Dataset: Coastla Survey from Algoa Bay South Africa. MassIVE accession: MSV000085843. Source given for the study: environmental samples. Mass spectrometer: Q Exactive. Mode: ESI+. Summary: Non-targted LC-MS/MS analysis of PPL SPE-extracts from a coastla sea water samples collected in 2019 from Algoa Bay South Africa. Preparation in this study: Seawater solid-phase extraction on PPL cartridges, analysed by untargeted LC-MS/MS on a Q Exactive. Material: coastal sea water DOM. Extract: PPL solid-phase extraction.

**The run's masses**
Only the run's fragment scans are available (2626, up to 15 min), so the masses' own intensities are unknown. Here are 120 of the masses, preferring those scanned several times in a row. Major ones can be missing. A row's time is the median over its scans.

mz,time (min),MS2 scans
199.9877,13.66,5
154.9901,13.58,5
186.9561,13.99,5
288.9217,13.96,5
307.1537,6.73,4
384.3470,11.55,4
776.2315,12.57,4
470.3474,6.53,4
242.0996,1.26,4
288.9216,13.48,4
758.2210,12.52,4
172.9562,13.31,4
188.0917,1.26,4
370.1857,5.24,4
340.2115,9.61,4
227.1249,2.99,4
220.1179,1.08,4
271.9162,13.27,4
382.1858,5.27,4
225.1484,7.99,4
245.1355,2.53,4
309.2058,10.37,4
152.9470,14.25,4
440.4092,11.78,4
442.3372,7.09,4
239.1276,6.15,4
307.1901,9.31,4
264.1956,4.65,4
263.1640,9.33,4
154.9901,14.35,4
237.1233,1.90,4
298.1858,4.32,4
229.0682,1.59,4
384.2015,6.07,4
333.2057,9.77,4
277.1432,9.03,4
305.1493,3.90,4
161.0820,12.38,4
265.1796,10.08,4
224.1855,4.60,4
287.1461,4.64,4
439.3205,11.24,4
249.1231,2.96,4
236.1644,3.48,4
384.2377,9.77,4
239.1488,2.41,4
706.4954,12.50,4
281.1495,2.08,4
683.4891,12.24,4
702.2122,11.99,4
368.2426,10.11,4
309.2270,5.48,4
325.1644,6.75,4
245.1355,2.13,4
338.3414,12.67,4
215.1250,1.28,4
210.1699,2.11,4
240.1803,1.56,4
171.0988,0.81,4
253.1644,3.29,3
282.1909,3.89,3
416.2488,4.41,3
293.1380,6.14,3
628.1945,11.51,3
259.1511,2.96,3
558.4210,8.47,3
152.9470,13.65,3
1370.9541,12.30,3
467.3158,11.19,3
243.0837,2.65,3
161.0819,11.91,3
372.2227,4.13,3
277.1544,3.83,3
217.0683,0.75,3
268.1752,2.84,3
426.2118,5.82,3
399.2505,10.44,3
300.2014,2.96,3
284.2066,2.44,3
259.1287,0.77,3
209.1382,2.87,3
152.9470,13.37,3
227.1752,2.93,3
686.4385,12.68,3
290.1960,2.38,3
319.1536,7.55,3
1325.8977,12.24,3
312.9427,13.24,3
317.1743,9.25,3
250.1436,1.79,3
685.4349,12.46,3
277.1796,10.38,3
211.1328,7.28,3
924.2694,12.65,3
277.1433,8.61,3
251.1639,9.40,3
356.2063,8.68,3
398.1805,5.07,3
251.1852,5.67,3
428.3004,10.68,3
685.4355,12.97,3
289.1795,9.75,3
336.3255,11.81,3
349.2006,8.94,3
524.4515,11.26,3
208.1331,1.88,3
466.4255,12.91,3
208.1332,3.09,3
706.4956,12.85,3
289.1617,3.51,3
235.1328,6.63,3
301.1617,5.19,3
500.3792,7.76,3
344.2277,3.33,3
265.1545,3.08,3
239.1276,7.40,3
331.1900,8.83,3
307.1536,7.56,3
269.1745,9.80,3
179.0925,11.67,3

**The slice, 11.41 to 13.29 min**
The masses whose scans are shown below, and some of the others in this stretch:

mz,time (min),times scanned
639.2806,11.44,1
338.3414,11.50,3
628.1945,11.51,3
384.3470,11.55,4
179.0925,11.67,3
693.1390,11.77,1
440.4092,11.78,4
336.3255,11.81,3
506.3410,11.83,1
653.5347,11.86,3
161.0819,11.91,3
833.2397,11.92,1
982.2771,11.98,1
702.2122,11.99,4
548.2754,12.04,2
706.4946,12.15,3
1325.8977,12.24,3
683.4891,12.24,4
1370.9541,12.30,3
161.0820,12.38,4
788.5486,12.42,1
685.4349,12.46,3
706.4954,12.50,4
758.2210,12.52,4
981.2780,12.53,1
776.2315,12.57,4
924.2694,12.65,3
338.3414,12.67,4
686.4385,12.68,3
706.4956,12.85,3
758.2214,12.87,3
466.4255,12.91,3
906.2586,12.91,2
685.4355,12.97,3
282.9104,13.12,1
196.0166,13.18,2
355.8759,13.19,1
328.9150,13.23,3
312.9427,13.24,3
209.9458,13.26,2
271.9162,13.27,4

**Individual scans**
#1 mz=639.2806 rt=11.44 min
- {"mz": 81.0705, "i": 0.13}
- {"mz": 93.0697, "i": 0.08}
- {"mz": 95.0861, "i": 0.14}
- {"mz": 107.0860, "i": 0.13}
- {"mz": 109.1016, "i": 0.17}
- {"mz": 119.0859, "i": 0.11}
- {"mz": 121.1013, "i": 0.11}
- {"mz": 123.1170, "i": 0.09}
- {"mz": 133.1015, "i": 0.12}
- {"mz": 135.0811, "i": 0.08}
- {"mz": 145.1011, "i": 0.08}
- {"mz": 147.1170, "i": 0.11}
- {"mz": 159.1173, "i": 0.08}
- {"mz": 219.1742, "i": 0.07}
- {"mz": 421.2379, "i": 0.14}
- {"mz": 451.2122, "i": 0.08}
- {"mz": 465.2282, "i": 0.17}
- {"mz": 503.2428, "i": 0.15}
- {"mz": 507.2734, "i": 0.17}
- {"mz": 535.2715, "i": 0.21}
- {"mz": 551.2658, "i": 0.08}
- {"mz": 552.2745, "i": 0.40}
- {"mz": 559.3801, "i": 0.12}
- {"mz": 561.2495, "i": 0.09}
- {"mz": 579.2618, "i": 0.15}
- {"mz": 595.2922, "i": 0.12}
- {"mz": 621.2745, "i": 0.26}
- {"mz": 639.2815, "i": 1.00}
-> Tentative composition C36H39N4O7+.
Fragment ions:
  81.0705 = C6H9+
  93.0697 = C7H9+
  95.0861 = C7H11+
  107.0860 = C8H11+
  109.1016 = C8H13+
  119.0859 = C9H11+
  121.1013 = C9H13+
  123.1170 = C9H15+
  135.0811 = C9H11O+
  145.1011 = C11H13+
  147.1170 = C11H15+
  159.1173 = C12H15+
  219.1742 = C15H23O+
  503.2428 = C31H35O6+ (C5H4N4O lost)
  535.2715 = C33H35N4O3+ (C3H4O4 lost)
  551.2658 = C33H35N4O4+ (C3H4O3 lost)
  552.2745 = C35H38NO5+ (CHN3O2 lost)
  561.2495 = C34H33N4O4+ (C2H6O3 lost)
  579.2618 = C34H35N4O5+ (C2H4O2 lost)
  595.2922 = C35H39N4O5+ (CO2 lost)
  639.2815 = precursor

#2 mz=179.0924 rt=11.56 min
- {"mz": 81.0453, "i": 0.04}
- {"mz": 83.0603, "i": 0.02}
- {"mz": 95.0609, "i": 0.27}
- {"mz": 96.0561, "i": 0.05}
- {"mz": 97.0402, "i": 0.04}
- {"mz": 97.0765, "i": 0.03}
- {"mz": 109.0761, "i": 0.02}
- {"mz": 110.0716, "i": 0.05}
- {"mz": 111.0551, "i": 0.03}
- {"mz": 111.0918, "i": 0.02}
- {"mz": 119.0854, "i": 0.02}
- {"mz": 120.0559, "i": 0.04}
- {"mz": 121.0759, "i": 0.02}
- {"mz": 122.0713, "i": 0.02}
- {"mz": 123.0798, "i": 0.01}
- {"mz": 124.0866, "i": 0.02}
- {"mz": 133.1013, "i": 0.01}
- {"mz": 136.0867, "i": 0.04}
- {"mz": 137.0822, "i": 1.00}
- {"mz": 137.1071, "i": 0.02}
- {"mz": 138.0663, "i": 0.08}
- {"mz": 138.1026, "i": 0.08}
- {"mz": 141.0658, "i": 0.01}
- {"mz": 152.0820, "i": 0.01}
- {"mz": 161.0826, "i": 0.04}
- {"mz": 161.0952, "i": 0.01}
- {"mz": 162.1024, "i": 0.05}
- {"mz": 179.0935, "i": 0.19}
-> C8H11N4O+; most likely C8H10N4O as [M+H]+. No structure assigned.
Chance of each structure for C8H10N4O [M+H]+:
  CC(=O)Nc1c(C#N)c(C)nn1C (in silico) 0.11
  something else 0.89
Fragment ions:
  95.0609 = C5H7N2+ (C3H4N2O lost)
  96.0561 = C4H6N3+ (C4H5NO lost)
  97.0402 = C4H5N2O+ (C4H6N2 lost)
  110.0716 = C5H8N3+ (C3H3NO lost)
  120.0559 = C6H6N3+ (C2H5NO lost)
  136.0867 = C7H10N3+ (HNCO lost)
  137.0822 = C6H9N4+ (C2H2O lost)
  138.0663 = C6H8N3O+ (C2H3N lost)
  179.0935 = precursor

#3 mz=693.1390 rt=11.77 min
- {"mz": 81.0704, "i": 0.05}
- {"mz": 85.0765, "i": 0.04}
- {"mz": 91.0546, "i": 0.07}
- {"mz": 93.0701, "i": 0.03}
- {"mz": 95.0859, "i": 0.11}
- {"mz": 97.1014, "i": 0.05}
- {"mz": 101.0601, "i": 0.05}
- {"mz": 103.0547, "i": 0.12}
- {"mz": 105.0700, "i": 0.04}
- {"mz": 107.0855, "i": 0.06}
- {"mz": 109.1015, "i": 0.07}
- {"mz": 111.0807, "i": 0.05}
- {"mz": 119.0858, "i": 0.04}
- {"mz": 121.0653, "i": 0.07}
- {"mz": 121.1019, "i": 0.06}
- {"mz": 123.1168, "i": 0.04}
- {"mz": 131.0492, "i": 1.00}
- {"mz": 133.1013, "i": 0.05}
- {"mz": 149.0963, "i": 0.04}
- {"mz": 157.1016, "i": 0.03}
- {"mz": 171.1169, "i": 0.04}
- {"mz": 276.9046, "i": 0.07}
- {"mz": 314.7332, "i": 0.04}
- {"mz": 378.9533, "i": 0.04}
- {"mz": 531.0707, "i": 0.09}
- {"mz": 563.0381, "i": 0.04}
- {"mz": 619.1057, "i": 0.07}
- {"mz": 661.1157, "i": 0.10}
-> Small ions: 121.0653 C8H9O+, 109.1015 C8H13+, 107.0855 C8H11+, 103.0547 C8H7+, 95.0859 C7H11+, 91.0546 C7H7+.

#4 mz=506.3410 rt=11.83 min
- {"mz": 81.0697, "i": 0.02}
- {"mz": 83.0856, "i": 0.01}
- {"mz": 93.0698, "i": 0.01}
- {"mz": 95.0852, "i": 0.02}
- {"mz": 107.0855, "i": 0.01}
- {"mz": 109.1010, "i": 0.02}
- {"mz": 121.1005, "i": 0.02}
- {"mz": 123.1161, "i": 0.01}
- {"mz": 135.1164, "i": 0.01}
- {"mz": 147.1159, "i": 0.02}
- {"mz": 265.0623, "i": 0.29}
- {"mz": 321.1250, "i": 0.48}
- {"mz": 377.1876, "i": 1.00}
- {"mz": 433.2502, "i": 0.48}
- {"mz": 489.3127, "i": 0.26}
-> Tentatively bis(2,4-ditert-butylphenyl) methyl phosphate, COP(=O)(Oc1ccc(C(C)(C)C)cc1C(C)(C)C)Oc1ccc(C(C)(C)C)cc1C(C)(C)C (C29H45O4P, [M+NH4]+).
Chance of each structure for C29H45O4P [M+NH4]+:
  bis(2,4-ditert-butylphenyl) methyl phosphate, COP(=O)(Oc1ccc(C(C)(C)C)cc1C(C)(C)C)Oc1ccc(C(C)(C)C)cc1C(C)(C)C 0.64
  something else 0.36
Fragment ions:
  265.0623 = C13H14O4P+
  321.1250 = C17H22O4P+ (C12H27N lost)
  377.1876 = C21H30O4P+ (C8H19N lost)
  433.2502 = C25H38O4P+ (C4H11N lost)
  489.3127 = C29H46O4P+ (NH3 lost)

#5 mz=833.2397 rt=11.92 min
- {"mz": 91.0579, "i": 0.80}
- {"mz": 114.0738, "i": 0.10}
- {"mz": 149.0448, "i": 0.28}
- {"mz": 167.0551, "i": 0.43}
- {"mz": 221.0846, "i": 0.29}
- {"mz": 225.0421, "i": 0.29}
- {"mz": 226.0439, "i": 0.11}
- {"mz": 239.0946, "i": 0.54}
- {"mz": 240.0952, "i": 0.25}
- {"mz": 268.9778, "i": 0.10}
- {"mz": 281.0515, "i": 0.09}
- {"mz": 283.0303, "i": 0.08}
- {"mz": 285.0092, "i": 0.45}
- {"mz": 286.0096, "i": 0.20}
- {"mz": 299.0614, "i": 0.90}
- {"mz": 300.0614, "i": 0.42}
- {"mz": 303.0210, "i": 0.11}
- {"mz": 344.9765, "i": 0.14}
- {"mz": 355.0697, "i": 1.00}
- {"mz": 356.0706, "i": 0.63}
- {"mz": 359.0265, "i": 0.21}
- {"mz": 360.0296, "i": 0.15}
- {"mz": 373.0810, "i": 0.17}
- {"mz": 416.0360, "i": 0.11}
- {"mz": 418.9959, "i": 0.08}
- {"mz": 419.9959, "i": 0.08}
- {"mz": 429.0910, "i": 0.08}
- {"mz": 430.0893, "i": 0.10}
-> Likely siloxane background ion.

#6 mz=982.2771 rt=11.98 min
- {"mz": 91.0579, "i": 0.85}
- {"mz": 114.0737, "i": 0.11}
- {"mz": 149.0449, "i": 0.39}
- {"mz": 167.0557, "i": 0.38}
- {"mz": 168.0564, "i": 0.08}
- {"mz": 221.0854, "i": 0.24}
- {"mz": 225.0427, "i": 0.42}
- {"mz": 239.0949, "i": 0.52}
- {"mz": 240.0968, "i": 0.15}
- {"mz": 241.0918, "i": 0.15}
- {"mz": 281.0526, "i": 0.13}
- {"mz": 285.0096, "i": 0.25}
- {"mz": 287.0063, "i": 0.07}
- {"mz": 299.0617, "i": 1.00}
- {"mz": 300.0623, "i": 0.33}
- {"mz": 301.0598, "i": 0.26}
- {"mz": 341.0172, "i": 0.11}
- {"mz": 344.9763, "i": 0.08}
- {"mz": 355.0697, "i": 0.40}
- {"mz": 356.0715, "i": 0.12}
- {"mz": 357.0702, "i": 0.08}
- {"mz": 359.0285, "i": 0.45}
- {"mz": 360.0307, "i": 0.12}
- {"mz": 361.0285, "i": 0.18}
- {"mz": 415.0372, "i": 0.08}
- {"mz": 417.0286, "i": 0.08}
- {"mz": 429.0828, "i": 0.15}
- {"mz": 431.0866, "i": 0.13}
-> Small ions: 149.0449 C5H9O5+.

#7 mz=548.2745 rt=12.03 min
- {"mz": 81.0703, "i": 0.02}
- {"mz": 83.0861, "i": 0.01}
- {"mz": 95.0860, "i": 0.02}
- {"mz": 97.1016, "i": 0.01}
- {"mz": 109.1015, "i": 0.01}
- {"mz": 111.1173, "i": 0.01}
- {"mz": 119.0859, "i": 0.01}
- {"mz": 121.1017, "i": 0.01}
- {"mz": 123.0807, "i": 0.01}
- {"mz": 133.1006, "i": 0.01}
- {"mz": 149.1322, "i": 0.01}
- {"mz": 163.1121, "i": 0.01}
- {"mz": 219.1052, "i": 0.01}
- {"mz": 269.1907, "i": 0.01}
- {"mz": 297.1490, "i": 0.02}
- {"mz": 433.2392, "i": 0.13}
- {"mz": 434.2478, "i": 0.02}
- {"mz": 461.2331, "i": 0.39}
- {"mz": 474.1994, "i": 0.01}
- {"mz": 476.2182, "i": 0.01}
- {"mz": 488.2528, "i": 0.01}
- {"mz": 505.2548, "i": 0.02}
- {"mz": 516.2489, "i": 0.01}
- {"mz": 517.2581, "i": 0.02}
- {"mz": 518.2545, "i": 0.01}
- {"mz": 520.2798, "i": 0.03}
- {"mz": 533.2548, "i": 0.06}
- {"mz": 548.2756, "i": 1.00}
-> Small ions: 95.0860 C7H11+. Tentative formulas, best first: C27H44NNaO7P+, score 0.25.

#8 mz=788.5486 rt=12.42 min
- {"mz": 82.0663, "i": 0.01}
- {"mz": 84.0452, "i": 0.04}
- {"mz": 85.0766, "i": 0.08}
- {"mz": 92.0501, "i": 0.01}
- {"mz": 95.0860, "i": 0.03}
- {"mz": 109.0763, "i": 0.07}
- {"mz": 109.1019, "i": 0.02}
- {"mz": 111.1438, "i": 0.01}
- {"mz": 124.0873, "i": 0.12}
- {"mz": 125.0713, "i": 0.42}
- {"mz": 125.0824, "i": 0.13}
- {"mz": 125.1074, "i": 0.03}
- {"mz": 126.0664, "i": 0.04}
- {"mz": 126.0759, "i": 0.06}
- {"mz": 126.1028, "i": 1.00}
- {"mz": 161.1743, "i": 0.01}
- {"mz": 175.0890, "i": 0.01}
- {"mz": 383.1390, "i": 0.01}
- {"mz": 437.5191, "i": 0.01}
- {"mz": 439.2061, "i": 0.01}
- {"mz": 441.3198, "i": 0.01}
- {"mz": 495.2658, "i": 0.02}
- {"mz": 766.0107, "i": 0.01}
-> Small ions: 126.1028 C6H12N3+, 125.0824 C5H9N4+, 125.0713 C6H9N2O+, 124.0873 C6H10N3+, 109.0763 C6H9N2+, 85.0766 C4H9N2+.

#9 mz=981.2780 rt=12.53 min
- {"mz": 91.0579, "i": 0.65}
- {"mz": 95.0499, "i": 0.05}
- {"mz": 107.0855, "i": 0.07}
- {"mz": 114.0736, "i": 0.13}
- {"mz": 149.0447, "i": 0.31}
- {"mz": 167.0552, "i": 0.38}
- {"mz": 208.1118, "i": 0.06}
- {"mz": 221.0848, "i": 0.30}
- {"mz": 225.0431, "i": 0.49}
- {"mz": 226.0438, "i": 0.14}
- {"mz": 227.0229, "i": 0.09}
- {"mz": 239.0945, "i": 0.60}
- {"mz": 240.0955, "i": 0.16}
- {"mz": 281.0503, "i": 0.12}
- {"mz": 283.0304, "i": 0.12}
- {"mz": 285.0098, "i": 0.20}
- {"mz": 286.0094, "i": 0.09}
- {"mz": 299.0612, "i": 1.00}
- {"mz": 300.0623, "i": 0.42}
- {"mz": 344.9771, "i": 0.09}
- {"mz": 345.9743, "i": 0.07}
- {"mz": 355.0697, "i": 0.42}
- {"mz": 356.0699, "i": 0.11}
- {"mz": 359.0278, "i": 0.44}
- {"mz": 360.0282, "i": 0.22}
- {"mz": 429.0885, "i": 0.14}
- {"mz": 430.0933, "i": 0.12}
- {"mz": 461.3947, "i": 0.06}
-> Small ions: 149.0447 C5H9O5+, 107.0855 C8H11+.

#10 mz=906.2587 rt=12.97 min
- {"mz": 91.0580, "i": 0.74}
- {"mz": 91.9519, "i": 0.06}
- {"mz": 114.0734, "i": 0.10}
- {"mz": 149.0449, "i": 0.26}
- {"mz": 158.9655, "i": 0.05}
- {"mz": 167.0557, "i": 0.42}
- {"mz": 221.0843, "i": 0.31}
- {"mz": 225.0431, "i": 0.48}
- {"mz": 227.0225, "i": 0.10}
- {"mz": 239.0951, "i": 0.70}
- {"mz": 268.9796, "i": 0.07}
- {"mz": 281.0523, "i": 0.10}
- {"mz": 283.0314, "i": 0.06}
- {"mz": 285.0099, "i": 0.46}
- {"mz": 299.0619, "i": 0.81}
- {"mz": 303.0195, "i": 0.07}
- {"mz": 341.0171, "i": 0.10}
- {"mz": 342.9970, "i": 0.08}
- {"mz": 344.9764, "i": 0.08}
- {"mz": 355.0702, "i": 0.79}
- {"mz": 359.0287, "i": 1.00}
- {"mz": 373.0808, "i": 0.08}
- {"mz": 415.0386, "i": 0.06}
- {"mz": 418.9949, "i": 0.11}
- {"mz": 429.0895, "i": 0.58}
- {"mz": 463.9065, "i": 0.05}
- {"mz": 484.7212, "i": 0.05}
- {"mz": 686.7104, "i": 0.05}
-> Likely siloxane background ion.

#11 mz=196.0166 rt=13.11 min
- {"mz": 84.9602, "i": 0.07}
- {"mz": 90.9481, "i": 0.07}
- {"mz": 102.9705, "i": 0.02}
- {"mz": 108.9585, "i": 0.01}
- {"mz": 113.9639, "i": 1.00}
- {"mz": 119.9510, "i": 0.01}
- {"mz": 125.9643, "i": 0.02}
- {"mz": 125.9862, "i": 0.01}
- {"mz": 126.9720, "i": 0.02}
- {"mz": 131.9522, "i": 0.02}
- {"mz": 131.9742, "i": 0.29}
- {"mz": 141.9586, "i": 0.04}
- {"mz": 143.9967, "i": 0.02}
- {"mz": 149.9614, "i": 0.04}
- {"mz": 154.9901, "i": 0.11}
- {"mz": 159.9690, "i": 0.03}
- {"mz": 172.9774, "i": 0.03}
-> Likely inorganic or metal-containing ion.

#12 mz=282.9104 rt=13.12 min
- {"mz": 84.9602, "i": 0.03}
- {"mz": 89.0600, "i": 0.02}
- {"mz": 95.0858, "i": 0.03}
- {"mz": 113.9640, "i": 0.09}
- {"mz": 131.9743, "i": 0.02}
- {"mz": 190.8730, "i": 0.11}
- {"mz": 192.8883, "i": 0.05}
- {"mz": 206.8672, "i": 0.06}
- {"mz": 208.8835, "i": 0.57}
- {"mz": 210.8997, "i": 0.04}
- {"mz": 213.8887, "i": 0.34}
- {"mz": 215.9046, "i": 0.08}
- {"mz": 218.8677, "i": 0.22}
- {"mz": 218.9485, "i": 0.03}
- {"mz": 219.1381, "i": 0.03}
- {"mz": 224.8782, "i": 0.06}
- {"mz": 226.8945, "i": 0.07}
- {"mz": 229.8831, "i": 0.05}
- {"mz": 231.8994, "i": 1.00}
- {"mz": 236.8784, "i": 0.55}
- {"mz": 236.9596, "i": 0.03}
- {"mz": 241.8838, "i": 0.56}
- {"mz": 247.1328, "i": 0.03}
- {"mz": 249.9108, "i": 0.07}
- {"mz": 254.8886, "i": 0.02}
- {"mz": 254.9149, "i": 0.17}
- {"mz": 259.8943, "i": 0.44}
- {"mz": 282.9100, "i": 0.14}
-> Likely inorganic or metal-containing ion.

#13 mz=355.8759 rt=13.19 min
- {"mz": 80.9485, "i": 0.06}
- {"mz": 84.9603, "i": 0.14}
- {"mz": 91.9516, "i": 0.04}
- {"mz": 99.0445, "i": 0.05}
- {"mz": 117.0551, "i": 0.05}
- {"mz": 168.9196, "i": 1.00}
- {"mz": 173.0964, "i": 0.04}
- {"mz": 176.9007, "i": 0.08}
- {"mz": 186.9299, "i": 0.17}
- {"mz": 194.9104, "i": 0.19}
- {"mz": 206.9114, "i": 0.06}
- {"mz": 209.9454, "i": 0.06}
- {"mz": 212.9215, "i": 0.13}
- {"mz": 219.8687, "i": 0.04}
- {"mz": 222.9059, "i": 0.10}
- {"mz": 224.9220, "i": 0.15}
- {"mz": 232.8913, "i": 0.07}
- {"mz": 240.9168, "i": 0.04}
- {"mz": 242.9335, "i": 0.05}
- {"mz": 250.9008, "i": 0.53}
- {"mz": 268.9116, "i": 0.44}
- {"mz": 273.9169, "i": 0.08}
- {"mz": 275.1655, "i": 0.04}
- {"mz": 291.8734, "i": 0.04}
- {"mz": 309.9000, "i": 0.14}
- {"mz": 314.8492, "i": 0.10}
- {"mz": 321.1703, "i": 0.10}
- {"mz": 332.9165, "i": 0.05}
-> Likely inorganic or metal-containing ion.

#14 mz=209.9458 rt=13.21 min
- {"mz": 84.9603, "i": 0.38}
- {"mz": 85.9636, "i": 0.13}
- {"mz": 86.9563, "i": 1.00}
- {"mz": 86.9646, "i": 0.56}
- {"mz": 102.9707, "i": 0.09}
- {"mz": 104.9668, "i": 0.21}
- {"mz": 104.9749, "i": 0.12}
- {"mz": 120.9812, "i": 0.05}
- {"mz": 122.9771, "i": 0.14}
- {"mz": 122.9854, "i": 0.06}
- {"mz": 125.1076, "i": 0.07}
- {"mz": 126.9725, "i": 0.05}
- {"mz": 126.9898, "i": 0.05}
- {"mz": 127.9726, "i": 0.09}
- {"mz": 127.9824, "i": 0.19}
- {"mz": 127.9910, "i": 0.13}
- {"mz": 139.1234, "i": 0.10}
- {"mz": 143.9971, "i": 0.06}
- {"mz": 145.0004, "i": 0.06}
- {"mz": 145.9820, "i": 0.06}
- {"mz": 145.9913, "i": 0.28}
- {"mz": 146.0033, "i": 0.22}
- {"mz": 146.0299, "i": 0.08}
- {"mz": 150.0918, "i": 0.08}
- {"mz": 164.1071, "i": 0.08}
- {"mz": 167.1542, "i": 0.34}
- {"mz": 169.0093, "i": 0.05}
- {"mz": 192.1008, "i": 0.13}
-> Likely inorganic or metal-containing ion. This scan alone may not settle the call.

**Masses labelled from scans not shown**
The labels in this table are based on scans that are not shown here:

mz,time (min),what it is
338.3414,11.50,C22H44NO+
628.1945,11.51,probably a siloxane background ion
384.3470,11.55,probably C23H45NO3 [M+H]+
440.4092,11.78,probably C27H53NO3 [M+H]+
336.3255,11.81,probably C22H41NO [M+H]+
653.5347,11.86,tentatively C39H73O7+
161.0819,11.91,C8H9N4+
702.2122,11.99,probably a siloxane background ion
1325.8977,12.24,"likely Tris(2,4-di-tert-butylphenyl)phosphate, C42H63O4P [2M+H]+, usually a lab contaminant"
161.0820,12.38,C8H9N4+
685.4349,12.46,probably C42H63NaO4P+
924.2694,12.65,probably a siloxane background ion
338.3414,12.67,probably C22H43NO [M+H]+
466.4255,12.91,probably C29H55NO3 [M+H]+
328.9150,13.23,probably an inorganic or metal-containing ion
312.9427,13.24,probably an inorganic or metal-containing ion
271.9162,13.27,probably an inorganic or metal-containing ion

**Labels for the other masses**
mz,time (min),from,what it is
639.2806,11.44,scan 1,tentatively C36H39N4O7+
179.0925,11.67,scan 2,probably C8H10N4O [M+H]+
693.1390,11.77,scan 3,unknown
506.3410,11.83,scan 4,"tentatively bis(2,4-ditert-butylphenyl) methyl phosphate, C29H45O4P [M+NH4]+, usually a lab contaminant"
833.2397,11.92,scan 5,probably a siloxane background ion
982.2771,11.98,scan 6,unknown
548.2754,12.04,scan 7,unknown
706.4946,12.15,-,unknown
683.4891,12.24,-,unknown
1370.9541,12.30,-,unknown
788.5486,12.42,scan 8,unknown
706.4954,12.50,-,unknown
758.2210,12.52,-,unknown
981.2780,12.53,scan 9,unknown
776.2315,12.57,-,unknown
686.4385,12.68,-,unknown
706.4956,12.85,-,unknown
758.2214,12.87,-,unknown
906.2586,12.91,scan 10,probably a siloxane background ion
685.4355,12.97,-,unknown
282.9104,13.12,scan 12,probably an inorganic or metal-containing ion
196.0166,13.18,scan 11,probably an inorganic or metal-containing ion
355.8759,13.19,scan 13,probably an inorganic or metal-containing ion
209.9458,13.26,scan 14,probably an inorganic or metal-containing ion